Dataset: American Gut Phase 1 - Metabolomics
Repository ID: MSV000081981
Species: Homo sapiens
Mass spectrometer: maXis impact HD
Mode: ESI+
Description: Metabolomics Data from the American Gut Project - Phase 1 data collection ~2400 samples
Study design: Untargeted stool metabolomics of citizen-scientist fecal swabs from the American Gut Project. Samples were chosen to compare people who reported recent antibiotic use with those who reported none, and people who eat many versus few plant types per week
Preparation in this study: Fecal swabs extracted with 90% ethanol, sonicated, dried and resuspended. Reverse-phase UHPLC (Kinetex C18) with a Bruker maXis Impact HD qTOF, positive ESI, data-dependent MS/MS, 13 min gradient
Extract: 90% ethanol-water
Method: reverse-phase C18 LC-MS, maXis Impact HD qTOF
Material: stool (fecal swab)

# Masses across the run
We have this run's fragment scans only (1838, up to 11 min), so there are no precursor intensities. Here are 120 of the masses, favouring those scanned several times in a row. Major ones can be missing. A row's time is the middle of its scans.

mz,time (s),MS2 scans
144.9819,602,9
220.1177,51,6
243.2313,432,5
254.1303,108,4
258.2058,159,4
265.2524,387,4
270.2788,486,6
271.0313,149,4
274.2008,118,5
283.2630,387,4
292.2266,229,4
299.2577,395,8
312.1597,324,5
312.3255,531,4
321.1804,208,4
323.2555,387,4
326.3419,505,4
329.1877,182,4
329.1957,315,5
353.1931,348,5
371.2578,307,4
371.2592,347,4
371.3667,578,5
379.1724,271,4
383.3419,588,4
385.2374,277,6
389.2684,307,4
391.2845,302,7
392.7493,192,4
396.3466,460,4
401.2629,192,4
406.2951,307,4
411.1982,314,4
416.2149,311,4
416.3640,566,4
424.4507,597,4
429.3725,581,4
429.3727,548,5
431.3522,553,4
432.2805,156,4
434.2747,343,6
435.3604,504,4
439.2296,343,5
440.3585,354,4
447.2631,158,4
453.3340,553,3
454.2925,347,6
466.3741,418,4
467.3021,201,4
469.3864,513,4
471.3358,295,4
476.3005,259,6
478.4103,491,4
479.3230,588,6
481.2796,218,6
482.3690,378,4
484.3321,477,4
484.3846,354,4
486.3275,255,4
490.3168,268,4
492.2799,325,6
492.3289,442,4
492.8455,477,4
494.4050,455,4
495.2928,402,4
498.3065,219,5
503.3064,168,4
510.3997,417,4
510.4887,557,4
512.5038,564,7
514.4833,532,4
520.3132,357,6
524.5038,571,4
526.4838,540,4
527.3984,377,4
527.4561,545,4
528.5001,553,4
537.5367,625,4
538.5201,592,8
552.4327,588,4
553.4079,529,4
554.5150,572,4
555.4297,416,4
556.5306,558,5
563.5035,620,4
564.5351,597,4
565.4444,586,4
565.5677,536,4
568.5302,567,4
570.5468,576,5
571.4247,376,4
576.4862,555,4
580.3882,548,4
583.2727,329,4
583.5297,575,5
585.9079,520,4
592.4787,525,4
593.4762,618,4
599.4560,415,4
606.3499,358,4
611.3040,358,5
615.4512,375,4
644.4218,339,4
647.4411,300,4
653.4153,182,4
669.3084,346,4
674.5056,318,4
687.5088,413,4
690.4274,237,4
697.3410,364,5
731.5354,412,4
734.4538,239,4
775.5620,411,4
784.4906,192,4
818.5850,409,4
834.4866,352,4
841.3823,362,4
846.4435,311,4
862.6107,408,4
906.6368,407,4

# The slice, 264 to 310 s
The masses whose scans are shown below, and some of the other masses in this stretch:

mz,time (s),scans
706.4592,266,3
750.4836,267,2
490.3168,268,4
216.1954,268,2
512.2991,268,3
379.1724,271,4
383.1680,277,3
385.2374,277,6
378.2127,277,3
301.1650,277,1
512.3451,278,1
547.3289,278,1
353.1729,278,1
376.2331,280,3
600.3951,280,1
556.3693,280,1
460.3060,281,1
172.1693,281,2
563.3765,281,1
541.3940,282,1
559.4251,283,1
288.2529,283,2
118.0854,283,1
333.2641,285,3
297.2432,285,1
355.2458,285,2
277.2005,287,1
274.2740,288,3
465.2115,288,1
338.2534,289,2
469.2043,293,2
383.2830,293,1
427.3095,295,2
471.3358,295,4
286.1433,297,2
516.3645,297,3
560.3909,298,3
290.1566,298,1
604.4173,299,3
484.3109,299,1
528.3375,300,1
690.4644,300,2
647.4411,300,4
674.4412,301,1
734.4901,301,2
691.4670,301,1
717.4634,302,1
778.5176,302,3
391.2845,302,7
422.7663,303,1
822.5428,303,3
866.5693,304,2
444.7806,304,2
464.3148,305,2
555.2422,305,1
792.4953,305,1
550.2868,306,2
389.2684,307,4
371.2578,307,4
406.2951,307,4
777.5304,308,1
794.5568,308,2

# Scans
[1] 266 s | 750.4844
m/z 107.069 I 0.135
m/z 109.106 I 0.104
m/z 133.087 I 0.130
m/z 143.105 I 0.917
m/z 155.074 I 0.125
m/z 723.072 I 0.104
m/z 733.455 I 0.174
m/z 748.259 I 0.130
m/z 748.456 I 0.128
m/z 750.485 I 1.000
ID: Likely formula C34H68O16 ([M+NH4]+, ion C34H72NO16+). A better scan would help confirm this. (p = 0.83).
Candidates for C34H68O16 [M+NH4]+, with the chance of each: CCCCCC(=O)OCCOCCOCCOCCOCCOCCOCCOCCOCCOCCOCCOCCOCCOCCO (in silico): 16% | something else: 84%
Fragment ions: 750.485: C34H72NO16+ precursor | 733.455: C34H69O16+ (loss of NH3) | 143.105: C8H15O2+ | 107.069: C4H11O3+

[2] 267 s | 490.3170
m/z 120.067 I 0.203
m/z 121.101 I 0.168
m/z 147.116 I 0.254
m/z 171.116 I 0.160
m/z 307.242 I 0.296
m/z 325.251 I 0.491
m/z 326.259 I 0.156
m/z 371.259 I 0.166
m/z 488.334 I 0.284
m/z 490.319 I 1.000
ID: Low-mass fragments fit 171.116 C13H15+, 147.116 C11H15+, 121.101 C9H13+.

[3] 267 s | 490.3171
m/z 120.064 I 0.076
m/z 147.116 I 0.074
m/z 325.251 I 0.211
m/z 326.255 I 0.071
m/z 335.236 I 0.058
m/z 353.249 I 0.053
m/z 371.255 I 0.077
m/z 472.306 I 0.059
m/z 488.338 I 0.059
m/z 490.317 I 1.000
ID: The ion is C28H44NO6+. A better scan would help confirm this. (p = 0.94).
Fragment ions: 490.317: C28H44NO6+ precursor | 472.306: C28H42NO5+ (loss of H2O) | 371.255: C24H35O3+ (loss of C4H9NO3) | 325.251: C23H33O+ (loss of C5H11NO5) | 147.116: C11H15+ | 120.064: C4H10NO3+

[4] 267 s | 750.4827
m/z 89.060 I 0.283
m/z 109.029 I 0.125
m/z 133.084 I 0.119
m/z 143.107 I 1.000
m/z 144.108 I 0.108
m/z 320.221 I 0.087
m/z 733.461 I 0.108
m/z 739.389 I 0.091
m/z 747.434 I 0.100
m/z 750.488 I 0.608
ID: Low-mass fragments fit 89.060 C4H9O2+. Often a marker: 89.060 (polyethylene glycol unit); isomers are possible.

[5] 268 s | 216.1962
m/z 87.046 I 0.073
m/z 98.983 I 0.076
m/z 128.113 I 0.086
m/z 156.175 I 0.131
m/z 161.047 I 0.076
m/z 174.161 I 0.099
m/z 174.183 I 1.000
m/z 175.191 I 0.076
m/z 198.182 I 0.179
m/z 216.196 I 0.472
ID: The ion is C12H26NO2+. A better scan would help confirm this.

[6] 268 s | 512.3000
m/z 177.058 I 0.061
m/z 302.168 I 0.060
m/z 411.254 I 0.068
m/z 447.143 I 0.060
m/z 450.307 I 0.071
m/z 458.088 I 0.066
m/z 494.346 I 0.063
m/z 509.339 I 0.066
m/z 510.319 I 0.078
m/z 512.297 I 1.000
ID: Best ion formula, uncertain: C28H43NNaO6+. A better scan would help confirm this.

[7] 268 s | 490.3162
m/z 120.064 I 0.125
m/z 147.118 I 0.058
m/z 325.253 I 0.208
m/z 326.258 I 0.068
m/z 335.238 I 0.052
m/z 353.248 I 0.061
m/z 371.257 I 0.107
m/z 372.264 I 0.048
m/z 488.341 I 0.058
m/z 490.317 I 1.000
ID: The ion is C28H44NO6+. (p = 0.99). Likely class: Steroids and steroid derivatives.
Fragment ions: 490.317: C28H44NO6+ precursor | 372.264: C24H36O3+• | 371.257: C24H35O3+ (loss of C4H9NO3) | 353.248: C24H33O2+ (loss of C4H11NO4) | 325.253: C23H33O+ (loss of C5H11NO5) | 120.064: C4H10NO3+

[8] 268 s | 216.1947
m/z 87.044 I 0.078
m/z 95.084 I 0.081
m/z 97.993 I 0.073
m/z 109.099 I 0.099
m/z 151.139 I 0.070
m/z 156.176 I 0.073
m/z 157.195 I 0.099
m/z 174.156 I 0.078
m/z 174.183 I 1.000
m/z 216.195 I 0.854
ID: The ion is C12H26NO2+. A better scan would help confirm this.

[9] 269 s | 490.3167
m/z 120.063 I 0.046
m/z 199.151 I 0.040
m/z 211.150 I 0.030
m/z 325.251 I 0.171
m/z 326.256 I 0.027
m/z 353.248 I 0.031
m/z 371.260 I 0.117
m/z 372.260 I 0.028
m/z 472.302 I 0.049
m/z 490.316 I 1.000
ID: The ion is C28H44NO6+. (p = 0.96). Likely class: Steroids and steroid derivatives.
Fragment ions: 490.316: C28H44NO6+ precursor | 472.302: C28H42NO5+ (loss of H2O) | 371.260: C27H33N+• | 353.248: C24H33O2+ (loss of C4H11NO4) | 325.251: C23H33O+ (loss of C5H11NO5)

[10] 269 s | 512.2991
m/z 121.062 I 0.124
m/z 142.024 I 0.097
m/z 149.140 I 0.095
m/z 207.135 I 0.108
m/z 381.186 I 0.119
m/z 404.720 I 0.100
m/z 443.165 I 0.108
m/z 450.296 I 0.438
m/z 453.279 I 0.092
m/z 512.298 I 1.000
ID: Best ion formula, uncertain: C28H43NNaO6+. A better scan would help confirm this.

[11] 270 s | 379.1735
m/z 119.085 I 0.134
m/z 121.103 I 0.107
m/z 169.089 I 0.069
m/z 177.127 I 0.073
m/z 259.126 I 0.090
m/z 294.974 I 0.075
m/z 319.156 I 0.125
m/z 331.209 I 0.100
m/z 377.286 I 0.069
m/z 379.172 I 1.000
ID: The ion is C18H28NaO7+. A better scan would help confirm this.

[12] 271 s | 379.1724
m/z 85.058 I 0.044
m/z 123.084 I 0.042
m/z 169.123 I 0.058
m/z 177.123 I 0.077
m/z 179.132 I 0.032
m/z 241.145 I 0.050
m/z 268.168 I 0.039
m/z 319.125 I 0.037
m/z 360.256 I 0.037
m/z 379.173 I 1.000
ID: Best ion formula, uncertain: C18H28NaO7+. A better scan would help confirm this.

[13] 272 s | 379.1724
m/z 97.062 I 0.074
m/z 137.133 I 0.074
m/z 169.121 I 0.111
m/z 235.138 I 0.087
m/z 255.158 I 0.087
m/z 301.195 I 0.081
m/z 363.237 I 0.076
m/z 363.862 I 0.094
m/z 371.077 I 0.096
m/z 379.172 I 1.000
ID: Best ion formula, uncertain: C18H28NaO7+. A better scan would help confirm this.

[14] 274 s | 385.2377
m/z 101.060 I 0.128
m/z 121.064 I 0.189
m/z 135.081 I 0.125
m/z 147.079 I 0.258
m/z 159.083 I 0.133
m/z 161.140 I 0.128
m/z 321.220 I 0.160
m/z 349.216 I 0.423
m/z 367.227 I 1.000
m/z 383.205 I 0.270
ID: The ion is C24H33O4+. (p = 0.92).
Candidates, with the chance of each: Dehydrocholic acid, CC(CCC(=O)O)C1CCC2C3C(=O)CC4CC(=O)CCC4(C)C3CC(=O)C12C as [M+H-H2O]+: 7% | Cattienoid A, CC(=O)C1CC(O)C2(C)C3=C(C=C4C=CC(=O)OC(C)(C)C4CC3)CCC12C as [M+H]+: 3% | something else: 90%
Fragment ions: 367.227: C24H31O3+ (loss of H2O) | 349.216: C24H29O2+ (loss of 2 H2O) | 321.220: C23H29O+ (loss of CH2O2 + H2O) | 147.079: C10H11O+ | 121.064: C8H9O+ | 101.060: C5H9O2+

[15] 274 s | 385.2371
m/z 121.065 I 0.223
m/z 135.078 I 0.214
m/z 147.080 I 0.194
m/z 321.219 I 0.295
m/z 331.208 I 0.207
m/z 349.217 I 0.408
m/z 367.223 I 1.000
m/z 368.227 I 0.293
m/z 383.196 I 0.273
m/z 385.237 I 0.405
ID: The ion is C24H33O4+. A better scan would help confirm this.

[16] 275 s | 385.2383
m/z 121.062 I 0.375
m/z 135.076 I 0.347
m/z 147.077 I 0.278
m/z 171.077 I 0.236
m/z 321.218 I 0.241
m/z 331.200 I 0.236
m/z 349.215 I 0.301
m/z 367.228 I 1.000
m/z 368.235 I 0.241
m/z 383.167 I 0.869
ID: The ion is C24H33O4+. A better scan would help confirm this. Much of the strong signal is not assigned to this ion.

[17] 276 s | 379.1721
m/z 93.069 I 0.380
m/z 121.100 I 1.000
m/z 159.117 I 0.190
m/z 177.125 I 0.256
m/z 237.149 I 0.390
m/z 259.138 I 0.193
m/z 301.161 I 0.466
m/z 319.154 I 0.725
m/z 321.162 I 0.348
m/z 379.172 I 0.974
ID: Best ion formula, uncertain: C18H28NaO7+. (p = 0.71).
Fragment ions: 379.172: C18H28NaO7+ precursor | 319.154: C18H23O5+ | 237.149: C14H21O3+ (loss of C4H7NaO4) | 177.125: C10H18NaO+ | 159.117: C12H15+ | 121.100: C9H13+ | 93.069: C7H9+

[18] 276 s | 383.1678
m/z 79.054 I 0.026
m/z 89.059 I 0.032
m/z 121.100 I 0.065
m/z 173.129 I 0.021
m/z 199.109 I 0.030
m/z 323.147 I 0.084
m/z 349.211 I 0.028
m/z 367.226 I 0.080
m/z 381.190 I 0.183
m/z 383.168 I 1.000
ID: Best ion formula, uncertain: C17H28NaO8+. A better scan would help confirm this.

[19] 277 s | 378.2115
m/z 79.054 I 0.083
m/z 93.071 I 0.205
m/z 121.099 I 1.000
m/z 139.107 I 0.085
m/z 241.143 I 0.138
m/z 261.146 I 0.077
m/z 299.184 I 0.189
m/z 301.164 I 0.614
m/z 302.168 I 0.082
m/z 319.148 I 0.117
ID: The ion is C17H32NO8+. A better scan would help confirm this.

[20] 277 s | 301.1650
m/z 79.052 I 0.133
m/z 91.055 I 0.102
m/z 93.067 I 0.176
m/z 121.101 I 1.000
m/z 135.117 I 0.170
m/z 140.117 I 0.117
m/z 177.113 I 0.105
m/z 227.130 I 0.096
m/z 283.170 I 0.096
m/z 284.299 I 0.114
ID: Best ion formula, uncertain: C15H25O6+. (p = 0.70).
Fragment ions: 135.117: C10H15+ (loss of C5H10O6) | 121.101: C9H13+ (loss of C6H12O6)

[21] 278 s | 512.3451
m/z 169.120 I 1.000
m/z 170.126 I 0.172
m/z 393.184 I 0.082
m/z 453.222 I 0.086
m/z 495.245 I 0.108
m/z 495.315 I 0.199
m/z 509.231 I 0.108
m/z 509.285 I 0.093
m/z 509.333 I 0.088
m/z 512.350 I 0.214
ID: Losses from the precursor: NH3 to 495.315.

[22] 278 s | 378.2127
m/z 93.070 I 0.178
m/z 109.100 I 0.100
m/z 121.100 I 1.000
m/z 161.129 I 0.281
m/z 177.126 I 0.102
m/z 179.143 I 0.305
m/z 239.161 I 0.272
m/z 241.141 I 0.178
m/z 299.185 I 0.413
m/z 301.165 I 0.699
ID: Likely formula C17H28O8 ([M+NH4]+, ion C17H32NO8+). (p = 0.93).
Candidates for C17H28O8 [M+NH4]+, with the chance of each: [5-acetyloxy-3,3-bis(2-acetyloxyethyl)pentyl] acetate, CC(=O)OCCC(CCOC(C)=O)(CCOC(C)=O)CCOC(C)=O: 14% | 4,6,8-triacetyloxynonan-2-yl acetate, CC(=O)OC(C)CC(CC(CC(C)OC(C)=O)OC(C)=O)OC(C)=O: 11% | [(2R,3R,4R,5S)-3,4,5-triacetyloxynonan-2-yl] acetate, CCCCC(OC(C)=O)C(OC(C)=O)C(OC(C)=O)C(C)OC(C)=O: 6% | CC(=O)OCC(CCCCCC(COC(C)=O)OC(C)=O)OC(C)=O (in silico): 3% | something else: 66%
Fragment ions: 301.165: C15H25O6+ (loss of C2H7NO2) | 299.185: C16H27O5+ (loss of CH5NO3) | 241.141: C13H21O4+ (loss of C4H11NO4) | 179.143: C12H19O+ (loss of C5H13NO7) | 177.126: C12H17O+ | 121.100: C9H13+ | 109.100: C8H13+ | 93.070: C7H9+

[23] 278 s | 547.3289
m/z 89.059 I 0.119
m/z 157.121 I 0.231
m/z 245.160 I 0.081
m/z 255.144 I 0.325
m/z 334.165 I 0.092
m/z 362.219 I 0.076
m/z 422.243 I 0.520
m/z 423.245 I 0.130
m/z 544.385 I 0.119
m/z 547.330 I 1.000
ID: Low-mass fragments fit 89.059 C4H9O2+. Often a marker: 89.059 (polyethylene glycol unit); isomers are possible.

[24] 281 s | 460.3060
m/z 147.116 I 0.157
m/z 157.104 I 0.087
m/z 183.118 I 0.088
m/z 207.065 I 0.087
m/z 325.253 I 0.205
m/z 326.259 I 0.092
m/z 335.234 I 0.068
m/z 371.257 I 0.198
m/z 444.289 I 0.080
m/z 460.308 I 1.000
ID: Low-mass fragments fit 147.116 C11H15+.

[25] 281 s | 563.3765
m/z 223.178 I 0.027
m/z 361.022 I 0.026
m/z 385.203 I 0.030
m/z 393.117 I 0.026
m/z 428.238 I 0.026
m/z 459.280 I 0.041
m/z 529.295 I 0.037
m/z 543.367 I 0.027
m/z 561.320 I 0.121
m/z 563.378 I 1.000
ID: The ion is C27H56NaO10+. Another ion of the same compound would help confirm this.

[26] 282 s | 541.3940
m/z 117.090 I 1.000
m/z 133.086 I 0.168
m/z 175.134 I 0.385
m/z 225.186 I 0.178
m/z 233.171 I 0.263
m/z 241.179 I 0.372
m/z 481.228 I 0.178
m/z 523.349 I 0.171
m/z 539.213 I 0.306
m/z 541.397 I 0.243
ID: Best ion formula, uncertain: C27H57O10+.

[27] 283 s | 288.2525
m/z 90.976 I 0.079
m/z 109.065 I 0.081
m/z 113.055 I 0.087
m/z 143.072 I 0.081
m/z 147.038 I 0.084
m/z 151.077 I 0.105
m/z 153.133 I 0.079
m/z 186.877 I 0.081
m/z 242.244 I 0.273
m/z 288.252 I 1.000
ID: The ion is C16H34NO3+. A better scan would help confirm this.

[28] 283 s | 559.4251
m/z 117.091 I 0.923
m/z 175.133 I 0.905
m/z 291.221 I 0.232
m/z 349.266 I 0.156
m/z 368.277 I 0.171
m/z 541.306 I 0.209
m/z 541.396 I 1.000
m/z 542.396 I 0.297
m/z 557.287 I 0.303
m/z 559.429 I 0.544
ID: Losses from the precursor: NH3 to 542.396. Low-mass fragments fit 117.091 C6H13O2+.

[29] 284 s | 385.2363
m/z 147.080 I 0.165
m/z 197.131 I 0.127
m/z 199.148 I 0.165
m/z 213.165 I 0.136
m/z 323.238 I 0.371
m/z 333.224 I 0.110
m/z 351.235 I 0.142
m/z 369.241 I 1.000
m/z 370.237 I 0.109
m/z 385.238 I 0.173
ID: Best ion formula, uncertain: C24H33O4+.

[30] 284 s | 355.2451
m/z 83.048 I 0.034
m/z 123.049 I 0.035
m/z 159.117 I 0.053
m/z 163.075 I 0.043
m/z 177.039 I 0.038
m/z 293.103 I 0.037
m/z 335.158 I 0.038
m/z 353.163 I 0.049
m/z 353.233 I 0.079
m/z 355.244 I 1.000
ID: Best ion formula, uncertain: C18H36NaO5+. Another ion of the same compound would help confirm this.

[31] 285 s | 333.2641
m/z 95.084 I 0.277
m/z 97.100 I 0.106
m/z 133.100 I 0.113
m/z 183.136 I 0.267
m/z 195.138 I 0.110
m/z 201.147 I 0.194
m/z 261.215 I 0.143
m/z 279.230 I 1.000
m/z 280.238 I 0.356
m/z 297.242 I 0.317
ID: Likely formula C18H36O5 ([M+H]+, ion C18H37O5+). (p = 0.94).
Candidates for C18H36O5 [M+H]+, with the chance of each: 10,11,12-trihydroxyoctadecanoic acid, CCCCCCC(O)C(O)C(O)CCCCCCCCC(=O)O: 9% | 9,11,12-trihydroxyoctadecanoic acid, CCCCCCC(O)C(O)CC(O)CCCCCCCC(=O)O: 4% | 9,10,12-trihydroxyoctadecanoic acid, CCCCCCC(O)CC(O)C(O)CCCCCCCC(=O)O: 4% | Isophloionolic acid, O=C(O)CCCCCCCC(O)C(O)CCCCCCCCO: 3% | something else: 80%
Fragment ions: 297.242: C18H33O3+ (loss of 2 H2O) | 279.230: C18H31O2+ (loss of 3 H2O) | 201.147: C11H21O3+ (loss of C7H16O2) | 183.136: C11H19O2+ | 133.100: C10H13+ | 95.084: C7H11+

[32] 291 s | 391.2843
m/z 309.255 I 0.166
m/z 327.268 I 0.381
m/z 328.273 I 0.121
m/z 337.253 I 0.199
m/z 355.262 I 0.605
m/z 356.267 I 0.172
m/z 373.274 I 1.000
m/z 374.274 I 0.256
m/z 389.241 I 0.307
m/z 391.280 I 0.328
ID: The ion is C24H39O4+. (p = 1.00). Likely class: Steroids and steroid derivatives.
Fragment ions: 391.280: C24H39O4+ precursor | 373.274: C24H37O3+ (loss of H2O) | 355.262: C24H35O2+ (loss of 2 H2O) | 337.253: C24H33O+ (loss of 3 H2O) | 327.268: C23H35O+ (loss of CH2O2 + H2O) | 309.255: C23H33+

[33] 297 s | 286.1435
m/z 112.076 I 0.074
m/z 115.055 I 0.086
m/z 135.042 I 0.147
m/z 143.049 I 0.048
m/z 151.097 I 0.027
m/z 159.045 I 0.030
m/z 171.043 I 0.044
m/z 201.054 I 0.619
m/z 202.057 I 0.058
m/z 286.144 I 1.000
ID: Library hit: Piperine; C17H19NO3; [M+H]+; c1cc2c(cc1C=CC=CC(=O)N1CCCCC1)OCO2.
Fragment ions: 286.144: C17H20NO3+ precursor | 201.054: C12H9O3+ from *C(=O)C=CC=Cc1ccc2c(c1)OCO2 | 171.043: C11H7O2+ (loss of C6H13NO) | 143.049: C10H7O+ (loss of C7H13NO2) | 115.055: C9H7+ (loss of C8H13NO3) | 112.076: C6H10NO+ from *C(=O)N1CCCCC1

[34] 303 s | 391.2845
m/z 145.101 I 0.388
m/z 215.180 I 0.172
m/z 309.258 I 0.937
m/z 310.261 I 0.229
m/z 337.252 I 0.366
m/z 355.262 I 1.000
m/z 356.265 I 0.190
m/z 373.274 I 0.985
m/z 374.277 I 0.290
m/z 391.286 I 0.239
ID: Level 3: C24H38O4 | [M+H]+ | 12-Ketolithocholic acid or isomer | CC(CCC(=O)O)C1CCC2C3CCC4CC(O)CCC4(C)C3CC(=O)C12C.
Fragment ions: 391.286: C24H39O4+ precursor | 373.274: C24H37O3+ (loss of H2O) | 355.262: C24H35O2+ (loss of 2 H2O) | 337.252: C24H33O+ (loss of 3 H2O) | 309.258: C23H33+ | 145.101: C11H13+

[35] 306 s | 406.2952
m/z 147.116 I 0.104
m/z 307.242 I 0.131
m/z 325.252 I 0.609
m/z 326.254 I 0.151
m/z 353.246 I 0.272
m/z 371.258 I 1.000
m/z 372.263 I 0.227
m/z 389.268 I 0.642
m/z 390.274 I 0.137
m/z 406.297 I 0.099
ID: The ion is C24H40NO4+. (p = 1.00). Likely class: Steroids and steroid derivatives.
Fragment ions: 406.297: C24H40NO4+ precursor | 389.268: C24H37O4+ (loss of NH3) | 371.258: C24H35O3+ (loss of H2O + NH3) | 353.246: C24H33O2+ (loss of 2 H2O + NH3) | 325.252: C23H33O+ | 307.242: C23H31+ | 147.116: C11H15+

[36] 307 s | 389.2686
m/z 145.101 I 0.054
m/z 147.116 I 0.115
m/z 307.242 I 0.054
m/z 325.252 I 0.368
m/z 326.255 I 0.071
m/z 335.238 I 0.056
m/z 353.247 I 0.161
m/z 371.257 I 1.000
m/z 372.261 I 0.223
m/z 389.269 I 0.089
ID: The ion is C24H37O4+. May be an in-source fragment. (p = 1.00).
Fragment ions: 389.269: C24H37O4+ precursor | 371.257: C24H35O3+ (loss of H2O) | 353.247: C24H33O2+ (loss of 2 H2O) | 325.252: C23H33O+ (loss of CH2O2 + H2O) | 307.242: C23H31+ | 147.116: C11H15+ | 145.101: C11H13+

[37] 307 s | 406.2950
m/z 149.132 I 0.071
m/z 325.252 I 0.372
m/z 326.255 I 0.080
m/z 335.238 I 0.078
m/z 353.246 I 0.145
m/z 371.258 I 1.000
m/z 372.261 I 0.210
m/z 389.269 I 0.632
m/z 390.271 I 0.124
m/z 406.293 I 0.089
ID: The ion is C24H40NO4+. (p = 1.00).
Fragment ions: 406.293: C24H40NO4+ precursor | 389.269: C24H37O4+ (loss of NH3) | 371.258: C24H35O3+ (loss of H2O + NH3) | 353.246: C24H33O2+ (loss of 2 H2O + NH3) | 335.238: C24H31O+ | 325.252: C23H33O+ | 149.132: C11H17+

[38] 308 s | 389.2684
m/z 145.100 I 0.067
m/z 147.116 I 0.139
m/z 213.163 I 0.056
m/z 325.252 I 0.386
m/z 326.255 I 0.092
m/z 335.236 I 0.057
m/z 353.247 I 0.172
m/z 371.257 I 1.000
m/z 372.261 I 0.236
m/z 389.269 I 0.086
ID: The ion is C24H37O4+. (p = 1.00). Likely class: Steroids and steroid derivatives.
Fragment ions: 389.269: C24H37O4+ precursor | 371.257: C24H35O3+ (loss of H2O) | 353.247: C24H33O2+ (loss of 2 H2O) | 335.236: C24H31O+ (loss of 3 H2O) | 325.252: C23H33O+ (loss of CH2O2 + H2O) | 213.163: C16H21+ (loss of C8H16O4) | 147.116: C11H15+ | 145.100: C11H13+

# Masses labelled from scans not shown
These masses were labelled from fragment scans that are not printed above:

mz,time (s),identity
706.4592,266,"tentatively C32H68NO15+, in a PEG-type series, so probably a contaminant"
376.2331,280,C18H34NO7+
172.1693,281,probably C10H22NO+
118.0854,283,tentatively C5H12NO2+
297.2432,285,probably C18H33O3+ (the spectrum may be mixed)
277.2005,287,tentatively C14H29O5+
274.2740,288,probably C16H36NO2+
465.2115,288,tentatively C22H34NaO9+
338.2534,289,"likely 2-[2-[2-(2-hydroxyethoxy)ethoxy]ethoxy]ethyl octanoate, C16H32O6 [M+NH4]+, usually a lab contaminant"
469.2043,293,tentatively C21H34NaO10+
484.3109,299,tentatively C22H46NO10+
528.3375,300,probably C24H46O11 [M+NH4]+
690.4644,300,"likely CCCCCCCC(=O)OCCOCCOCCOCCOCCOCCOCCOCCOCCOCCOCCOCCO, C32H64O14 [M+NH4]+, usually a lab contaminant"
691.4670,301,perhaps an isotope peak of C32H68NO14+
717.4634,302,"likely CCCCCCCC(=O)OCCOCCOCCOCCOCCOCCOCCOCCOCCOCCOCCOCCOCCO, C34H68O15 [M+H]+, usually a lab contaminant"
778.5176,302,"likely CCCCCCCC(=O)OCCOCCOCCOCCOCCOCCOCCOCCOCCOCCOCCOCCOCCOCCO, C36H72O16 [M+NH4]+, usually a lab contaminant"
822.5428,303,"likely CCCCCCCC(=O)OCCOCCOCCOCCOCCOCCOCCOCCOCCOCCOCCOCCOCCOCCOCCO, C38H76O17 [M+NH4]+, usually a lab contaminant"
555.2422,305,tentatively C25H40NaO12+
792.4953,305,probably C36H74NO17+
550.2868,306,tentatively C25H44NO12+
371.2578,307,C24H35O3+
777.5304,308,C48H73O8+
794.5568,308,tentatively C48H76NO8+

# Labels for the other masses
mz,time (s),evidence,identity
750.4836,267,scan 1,"probably C34H68O16 [M+NH4]+, in a PEG-type series, so probably a contaminant"
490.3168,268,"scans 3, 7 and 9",probably C28H44NO6+
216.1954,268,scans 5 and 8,probably C12H26NO2+
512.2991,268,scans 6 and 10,tentatively C28H43NNaO6+
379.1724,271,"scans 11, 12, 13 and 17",probably C18H28NaO7+
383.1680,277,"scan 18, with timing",probably [M+Na]+ of the molecule that gives 378.2127 (C17H28O8)
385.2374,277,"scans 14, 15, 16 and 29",C24H33O4+
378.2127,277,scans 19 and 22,probably C17H28O8 [M+NH4]+
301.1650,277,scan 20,tentatively C15H25O6+
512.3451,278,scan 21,unknown
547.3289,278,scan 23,unknown
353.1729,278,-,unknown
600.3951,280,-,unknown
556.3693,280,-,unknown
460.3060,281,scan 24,unknown
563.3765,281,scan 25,probably C27H56NaO10+
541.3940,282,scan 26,tentatively C27H57O10+
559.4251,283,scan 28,unknown
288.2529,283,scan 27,probably C16H34NO3+
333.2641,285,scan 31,probably C18H36O5 [M+H]+
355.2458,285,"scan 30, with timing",probably [M+Na]+ of the molecule that gives 333.2641 (C18H36O5)
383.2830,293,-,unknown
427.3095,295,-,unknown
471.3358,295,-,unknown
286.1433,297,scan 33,"putatively Piperine, C17H19NO3 [M+H]+"
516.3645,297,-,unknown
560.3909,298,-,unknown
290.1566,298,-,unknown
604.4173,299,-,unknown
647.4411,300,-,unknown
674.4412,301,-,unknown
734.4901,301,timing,"probably [M+NH4]+ of the molecule that gives 717.4634 (C34H68O15), usually a lab contaminant"
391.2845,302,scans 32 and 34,"tentatively 12-Ketolithocholic acid or an isomer, C24H38O4 [M+H]+"
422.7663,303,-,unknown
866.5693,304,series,"probably an ethoxylated polymer, one of a series 44.026 Da apart in neutral mass"
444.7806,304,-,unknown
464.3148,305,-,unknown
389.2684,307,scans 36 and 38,C24H37O4+
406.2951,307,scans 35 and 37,C24H40NO4+

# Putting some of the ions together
- At 277 s, 2 masses probably come from one molecule, C17H28O8: 378.2127 [M+NH4]+ and 383.1680 [M+Na]+.
- At 285 s, 2 masses probably come from one molecule, C18H36O5: 333.2641 [M+H]+ and 355.2458 [M+Na]+.
- At 302 s, 2 masses probably come from one molecule, likely CCCCCCCC(=O)OCCOCCOCCOCCOCCOCCOCCOCCOCCOCCOCCOCCOCCO (C34H68O15), usually a lab contaminant: 717.4634 [M+H]+ and 734.4901 [M+NH4]+.